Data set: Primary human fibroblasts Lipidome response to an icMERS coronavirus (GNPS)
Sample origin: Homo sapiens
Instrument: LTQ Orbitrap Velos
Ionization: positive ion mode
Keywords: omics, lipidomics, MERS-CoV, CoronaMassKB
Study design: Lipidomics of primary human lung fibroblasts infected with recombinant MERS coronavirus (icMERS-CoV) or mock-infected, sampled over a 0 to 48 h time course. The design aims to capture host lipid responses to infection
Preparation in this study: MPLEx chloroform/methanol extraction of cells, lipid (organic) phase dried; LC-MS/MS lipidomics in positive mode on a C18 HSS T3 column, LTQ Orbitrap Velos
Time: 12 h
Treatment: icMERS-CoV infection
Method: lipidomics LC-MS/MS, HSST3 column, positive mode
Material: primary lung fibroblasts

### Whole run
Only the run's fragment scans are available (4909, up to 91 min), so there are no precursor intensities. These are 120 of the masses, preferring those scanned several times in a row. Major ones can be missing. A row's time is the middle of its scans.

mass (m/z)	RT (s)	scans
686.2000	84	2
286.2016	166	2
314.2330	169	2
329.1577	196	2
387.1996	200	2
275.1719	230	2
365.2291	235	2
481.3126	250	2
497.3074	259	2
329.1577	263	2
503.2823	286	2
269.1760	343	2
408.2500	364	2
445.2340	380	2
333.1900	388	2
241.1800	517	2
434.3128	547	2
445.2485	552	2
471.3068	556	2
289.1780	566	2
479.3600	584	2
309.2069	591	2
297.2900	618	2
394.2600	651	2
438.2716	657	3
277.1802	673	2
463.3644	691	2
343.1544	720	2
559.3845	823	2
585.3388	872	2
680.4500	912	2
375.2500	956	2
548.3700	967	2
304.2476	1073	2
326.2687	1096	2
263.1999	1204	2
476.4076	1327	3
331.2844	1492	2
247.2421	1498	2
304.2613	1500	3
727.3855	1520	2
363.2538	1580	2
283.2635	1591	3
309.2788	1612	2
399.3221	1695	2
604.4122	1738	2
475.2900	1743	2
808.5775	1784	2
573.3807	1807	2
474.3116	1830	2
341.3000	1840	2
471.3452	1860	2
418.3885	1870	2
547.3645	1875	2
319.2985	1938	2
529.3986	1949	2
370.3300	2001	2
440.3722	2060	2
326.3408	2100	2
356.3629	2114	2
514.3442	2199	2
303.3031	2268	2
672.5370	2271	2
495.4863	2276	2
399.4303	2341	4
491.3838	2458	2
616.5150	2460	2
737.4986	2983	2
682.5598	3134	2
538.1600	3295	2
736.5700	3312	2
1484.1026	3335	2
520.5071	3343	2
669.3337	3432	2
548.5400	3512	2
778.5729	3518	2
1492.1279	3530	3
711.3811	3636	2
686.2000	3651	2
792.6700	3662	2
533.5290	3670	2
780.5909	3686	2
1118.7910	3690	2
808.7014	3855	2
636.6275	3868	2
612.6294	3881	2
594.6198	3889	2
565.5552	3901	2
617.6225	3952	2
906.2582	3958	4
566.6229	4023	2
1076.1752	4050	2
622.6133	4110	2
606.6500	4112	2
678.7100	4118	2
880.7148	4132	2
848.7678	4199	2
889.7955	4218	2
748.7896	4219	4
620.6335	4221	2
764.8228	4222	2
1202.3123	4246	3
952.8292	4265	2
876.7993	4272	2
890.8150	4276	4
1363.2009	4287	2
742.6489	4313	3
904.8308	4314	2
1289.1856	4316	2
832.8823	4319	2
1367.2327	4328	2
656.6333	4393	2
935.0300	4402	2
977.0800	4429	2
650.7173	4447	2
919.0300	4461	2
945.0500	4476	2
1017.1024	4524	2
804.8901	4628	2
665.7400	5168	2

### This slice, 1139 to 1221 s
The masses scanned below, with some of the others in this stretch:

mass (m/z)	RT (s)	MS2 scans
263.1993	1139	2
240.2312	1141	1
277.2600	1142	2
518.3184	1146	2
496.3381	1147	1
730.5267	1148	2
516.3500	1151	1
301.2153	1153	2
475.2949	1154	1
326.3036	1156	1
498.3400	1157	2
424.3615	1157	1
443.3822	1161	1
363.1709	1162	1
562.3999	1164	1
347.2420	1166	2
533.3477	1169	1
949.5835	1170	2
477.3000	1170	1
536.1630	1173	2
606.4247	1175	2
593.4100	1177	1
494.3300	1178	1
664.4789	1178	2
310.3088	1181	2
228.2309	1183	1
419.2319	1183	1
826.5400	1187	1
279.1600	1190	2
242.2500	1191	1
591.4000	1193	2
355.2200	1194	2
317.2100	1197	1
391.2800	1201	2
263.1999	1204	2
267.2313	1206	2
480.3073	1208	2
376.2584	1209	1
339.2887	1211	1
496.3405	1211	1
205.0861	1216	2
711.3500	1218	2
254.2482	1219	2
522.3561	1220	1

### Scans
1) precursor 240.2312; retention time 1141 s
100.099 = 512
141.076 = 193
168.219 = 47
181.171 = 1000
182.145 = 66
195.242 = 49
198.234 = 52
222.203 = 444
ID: Composition C15H30NO+; not identified further. A better scan would help confirm this. Much of the strong signal is not assigned to this ion.

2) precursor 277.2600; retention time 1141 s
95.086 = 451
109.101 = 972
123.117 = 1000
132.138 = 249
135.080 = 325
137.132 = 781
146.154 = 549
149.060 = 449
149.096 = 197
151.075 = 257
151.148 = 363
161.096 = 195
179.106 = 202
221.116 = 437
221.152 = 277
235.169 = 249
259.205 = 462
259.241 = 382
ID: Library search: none. No formula scored well. Small ions: 146.154 C8H20NO+, 132.138 C7H18NO+.

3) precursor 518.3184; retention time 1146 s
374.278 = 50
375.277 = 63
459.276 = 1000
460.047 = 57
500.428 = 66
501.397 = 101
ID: Tentatively the lipid LPC 16:0 (C24H50NO7P, [M+Na]+). A better scan would help confirm this. Confidence 0.68.

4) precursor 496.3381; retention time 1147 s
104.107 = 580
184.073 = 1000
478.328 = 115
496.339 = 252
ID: Comes out with scan 3, and the two masses fit one molecule, C24H50NO7P, as [M+Na]+ there and [M+H]+ here. Peaks explained: 478.328 C24H49NO6P+, 184.073 C5H15NO4P+, 104.107 C5H14NO+. lysophosphatidylcholine; LPC 16:0; C24H50NO7P; [M+H]+. Branching and the place of the chain on the backbone are not determined.

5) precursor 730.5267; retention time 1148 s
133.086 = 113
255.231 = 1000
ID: Fragment formulas: 255.231 C16H31O2+, 133.086 C6H13O3+. [M+NH4]+ of C36H72O13; a weak lead is CCCCCCCCCCCCCC(=O)OCCOCCOCCOCCOCCOCCOCCOCCOCCOCCOCCO or something close to it. Confidence 0.52.
Chance of each structure for C36H72O13 [M+NH4]+:
CCCCCCCCCCCCCC(=O)OCCOCCOCCOCCOCCOCCOCCOCCOCCOCCOCCO 0.44
something else 0.56

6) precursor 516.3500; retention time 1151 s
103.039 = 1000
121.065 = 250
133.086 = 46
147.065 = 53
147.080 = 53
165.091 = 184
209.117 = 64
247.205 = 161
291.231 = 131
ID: Likely formula C27H46O8 ([M+NH4]+, ion C27H50NO8+). A better scan would help confirm this. Confidence 0.86.
Chance of each structure for C27H46O8 [M+NH4]+:
CCCCCCCCCc1ccc(OCCOCCOCCOCCOCCOCC(=O)O)cc1 0.26
CCCCCCC(C)(C)c1ccc(OCCOCCOCCOCCOCCOCC(=O)O)cc1 (in silico) 0.05
CCC(C)CCC(CC)c1ccc(OCCOCCOCCOCCOCCOCC(=O)O)cc1 0.03
something else 0.66

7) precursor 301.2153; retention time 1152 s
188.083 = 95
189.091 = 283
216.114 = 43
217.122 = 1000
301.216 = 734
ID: Peaks explained: 217.122 C14H17O2+, 189.091 C12H13O2+. Composition C20H29O2+; not identified further. Confidence 1.00.

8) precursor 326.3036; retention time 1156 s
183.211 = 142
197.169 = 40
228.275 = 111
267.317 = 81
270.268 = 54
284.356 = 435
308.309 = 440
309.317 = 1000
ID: Tentative composition C20H40NO2+.

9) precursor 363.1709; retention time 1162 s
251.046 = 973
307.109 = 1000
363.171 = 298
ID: Peaks explained: 307.109 C16H20O4P+, 251.046 C12H12O4P+. Tentative composition C20H28O4P+. Confidence 0.54.
Chance of each structure for C20H27O4P [M+H]+:
bis(4-tert-butylphenyl) hydrogen phosphate, CC(C)(C)c1ccc(OP(=O)(O)Oc2ccc(C(C)(C)C)cc2)cc1 0.23
bis(2-tert-butylphenyl) hydrogen phosphate, CC(C)(C)c1ccccc1OP(=O)(O)Oc1ccccc1C(C)(C)C 0.08
something else 0.69

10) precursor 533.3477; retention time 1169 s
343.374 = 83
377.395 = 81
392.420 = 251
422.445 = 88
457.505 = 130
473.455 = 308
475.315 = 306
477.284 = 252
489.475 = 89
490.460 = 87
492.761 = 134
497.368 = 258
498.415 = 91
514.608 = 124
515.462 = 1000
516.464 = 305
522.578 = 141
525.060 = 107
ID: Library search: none. No formula scored well. Neutral losses: HCl to 497.368, C4H8 to 477.284.

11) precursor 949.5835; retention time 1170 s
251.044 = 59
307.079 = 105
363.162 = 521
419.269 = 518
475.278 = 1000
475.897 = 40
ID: Tentative composition C56H87O8P2+. A better scan would help confirm this. Confidence 0.74.
Chance of each structure for C28H43O4P [2M+H]+:
bis(2,4-ditert-butylphenyl) hydrogen phosphate, CC(C)(C)c1ccc(OP(=O)(O)Oc2ccc(C(C)(C)C)cc2C(C)(C)C)c(C(C)(C)C)c1 0.29
bis(2,6-ditert-butylphenyl) hydrogen phosphate, CC(C)(C)c1cccc(C(C)(C)C)c1OP(=O)(O)Oc1c(C(C)(C)C)cccc1C(C)(C)C 0.03
something else 0.68

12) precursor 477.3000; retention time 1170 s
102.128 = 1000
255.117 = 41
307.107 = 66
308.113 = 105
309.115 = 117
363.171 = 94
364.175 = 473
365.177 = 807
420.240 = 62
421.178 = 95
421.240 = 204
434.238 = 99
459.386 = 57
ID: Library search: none. No formula scored well. Neutral losses: C4H8 to 421.240. Small ions: 102.128 C6H16N+.

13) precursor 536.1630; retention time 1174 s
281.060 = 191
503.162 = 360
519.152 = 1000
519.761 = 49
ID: Reads as siloxane background ion. A better scan would help confirm this. Confidence 0.93.

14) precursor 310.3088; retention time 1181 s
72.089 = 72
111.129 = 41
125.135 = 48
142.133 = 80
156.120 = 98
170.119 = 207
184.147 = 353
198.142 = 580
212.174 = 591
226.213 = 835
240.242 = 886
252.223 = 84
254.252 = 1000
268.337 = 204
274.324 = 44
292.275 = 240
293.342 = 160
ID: Tentative composition C20H40NO+. A better scan would help confirm this. Much of the strong signal is not assigned to this ion.

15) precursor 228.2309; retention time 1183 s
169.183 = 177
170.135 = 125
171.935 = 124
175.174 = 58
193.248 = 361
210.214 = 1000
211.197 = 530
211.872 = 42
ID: Tentative composition C14H30NO+. A better scan would help confirm this.

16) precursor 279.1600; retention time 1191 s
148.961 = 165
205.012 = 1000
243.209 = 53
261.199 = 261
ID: Composition C16H23O4+; not identified further. A better scan would help confirm this. Much of the strong signal is not assigned to this ion.

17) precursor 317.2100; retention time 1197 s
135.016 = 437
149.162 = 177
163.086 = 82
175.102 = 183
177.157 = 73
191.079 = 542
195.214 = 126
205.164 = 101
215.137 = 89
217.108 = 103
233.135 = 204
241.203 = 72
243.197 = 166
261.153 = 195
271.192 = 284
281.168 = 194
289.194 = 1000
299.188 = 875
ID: Composition C20H29O3+; not identified further. A better scan would help confirm this. Much of the strong signal is not assigned to this ion.

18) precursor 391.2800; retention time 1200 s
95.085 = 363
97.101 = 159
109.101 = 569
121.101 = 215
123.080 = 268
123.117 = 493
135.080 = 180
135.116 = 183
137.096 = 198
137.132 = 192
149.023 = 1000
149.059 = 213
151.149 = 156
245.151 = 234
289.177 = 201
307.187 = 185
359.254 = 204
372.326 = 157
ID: Likely formula C24H38O4 ([M+H]+, ion C24H39O4+). A better scan would help confirm this. Confidence 0.73.

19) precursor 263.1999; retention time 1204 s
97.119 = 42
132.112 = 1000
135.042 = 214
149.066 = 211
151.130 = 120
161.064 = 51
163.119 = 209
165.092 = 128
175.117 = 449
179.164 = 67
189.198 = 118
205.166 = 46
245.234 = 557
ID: Composition C17H27O2+; not identified further. A better scan would help confirm this. Much of the strong signal is not assigned to this ion.

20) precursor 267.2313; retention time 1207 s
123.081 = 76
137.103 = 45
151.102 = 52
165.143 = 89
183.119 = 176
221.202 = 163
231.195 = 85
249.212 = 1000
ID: Composition C17H31O2+; not identified further. A better scan would help confirm this. Much of the strong signal is not assigned to this ion.

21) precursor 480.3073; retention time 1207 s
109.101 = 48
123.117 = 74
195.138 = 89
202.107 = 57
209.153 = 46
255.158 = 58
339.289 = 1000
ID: Assigned ions: 339.289 C21H39O3+, 255.158 C14H23O4+, 195.138 C12H19O2+, 123.117 C9H15+. Level 3: LPE 18:1 | C23H46NO7P | [M+H]+. The chain is known only by its carbons and double bonds.

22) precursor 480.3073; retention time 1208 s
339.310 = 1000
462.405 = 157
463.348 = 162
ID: Composition C23H47NO7P+; not identified further. A better scan would help confirm this.

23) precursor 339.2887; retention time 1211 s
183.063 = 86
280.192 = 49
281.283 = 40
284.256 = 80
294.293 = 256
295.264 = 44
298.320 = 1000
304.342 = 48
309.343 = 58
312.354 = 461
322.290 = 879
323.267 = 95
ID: Composition C21H39O3+; not identified further. A better scan would help confirm this. Much of the strong signal is not assigned to this ion.

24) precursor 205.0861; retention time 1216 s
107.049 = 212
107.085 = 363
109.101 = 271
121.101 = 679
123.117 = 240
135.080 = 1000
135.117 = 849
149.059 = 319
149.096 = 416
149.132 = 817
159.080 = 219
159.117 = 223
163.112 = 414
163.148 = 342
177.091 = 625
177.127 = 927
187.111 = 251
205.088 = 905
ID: Fragment formulas: 177.091 C11H13O2+, 149.096 C10H13O+, 149.059 C9H9O2+, 135.080 C9H11O+, 121.101 C9H13+, 107.085 C8H11+. Composition C12H13O3+; not identified further.

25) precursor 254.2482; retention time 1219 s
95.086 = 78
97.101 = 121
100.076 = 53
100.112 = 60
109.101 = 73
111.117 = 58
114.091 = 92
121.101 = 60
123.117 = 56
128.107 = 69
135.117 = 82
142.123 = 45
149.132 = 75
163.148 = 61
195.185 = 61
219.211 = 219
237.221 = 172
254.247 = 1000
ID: Assigned product ions: 237.221 C16H29O+, 219.211 C16H27+. Likely formula C16H31NO ([M+H]+, ion C16H32NO+). Confidence 0.90.

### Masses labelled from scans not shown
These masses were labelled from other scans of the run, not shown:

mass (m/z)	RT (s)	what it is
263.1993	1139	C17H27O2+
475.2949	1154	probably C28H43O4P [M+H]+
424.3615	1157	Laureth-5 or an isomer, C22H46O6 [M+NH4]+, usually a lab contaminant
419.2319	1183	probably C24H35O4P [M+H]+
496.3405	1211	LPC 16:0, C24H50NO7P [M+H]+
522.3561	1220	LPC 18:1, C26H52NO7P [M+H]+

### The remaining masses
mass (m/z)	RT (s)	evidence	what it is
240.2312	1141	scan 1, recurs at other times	probably C15H30NO+ (the spectrum may be mixed) (perhaps background, or a peak's tail)
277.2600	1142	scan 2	unknown
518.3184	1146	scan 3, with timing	probably [M+Na]+ of the molecule that gives 496.3381 (LPC 16:0)
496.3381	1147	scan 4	LPC 16:0, C24H50NO7P [M+H]+
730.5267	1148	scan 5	tentatively CCCCCCCCCCCCCC(=O)OCCOCCOCCOCCOCCOCCOCCOCCOCCOCCOCCO or an isomer, C36H72O13 [M+NH4]+, usually a lab contaminant
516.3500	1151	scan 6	probably C27H46O8 [M+NH4]+
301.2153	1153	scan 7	C20H29O2+
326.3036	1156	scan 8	tentatively C20H40NO2+
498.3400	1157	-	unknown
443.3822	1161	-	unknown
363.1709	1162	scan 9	tentatively C20H28O4P+
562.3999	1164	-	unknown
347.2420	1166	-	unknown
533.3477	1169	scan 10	unknown
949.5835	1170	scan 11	tentatively C56H87O8P2+
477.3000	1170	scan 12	unknown
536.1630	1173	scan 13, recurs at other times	probably a siloxane background ion (perhaps background, or a peak's tail)
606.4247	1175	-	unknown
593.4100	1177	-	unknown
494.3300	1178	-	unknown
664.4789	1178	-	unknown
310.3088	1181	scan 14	tentatively C20H40NO+ (the spectrum may be mixed)
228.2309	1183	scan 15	tentatively C14H30NO+
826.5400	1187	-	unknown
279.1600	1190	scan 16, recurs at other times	probably C16H23O4+ (the spectrum may be mixed) (perhaps background, or a peak's tail)
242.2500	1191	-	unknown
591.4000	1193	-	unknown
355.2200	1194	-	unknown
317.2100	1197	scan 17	probably C20H29O3+ (the spectrum may be mixed)
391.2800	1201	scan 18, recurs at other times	probably C24H38O4 [M+H]+ (perhaps background, or a peak's tail)
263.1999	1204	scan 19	probably C17H27O2+ (the spectrum may be mixed)
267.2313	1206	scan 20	probably C17H31O2+ (the spectrum may be mixed)
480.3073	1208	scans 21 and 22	LPE 18:1, C23H46NO7P [M+H]+
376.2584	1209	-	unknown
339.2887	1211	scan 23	probably C21H39O3+ (the spectrum may be mixed)
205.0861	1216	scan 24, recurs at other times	probably C12H13O3+ (perhaps background, or a peak's tail)
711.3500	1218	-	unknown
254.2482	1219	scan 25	probably C16H31NO [M+H]+

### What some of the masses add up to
- At 1147 s, 2 masses probably come from one molecule, LPC 16:0 (C24H50NO7P): 496.3381 [M+H]+ and 518.3184 [M+Na]+.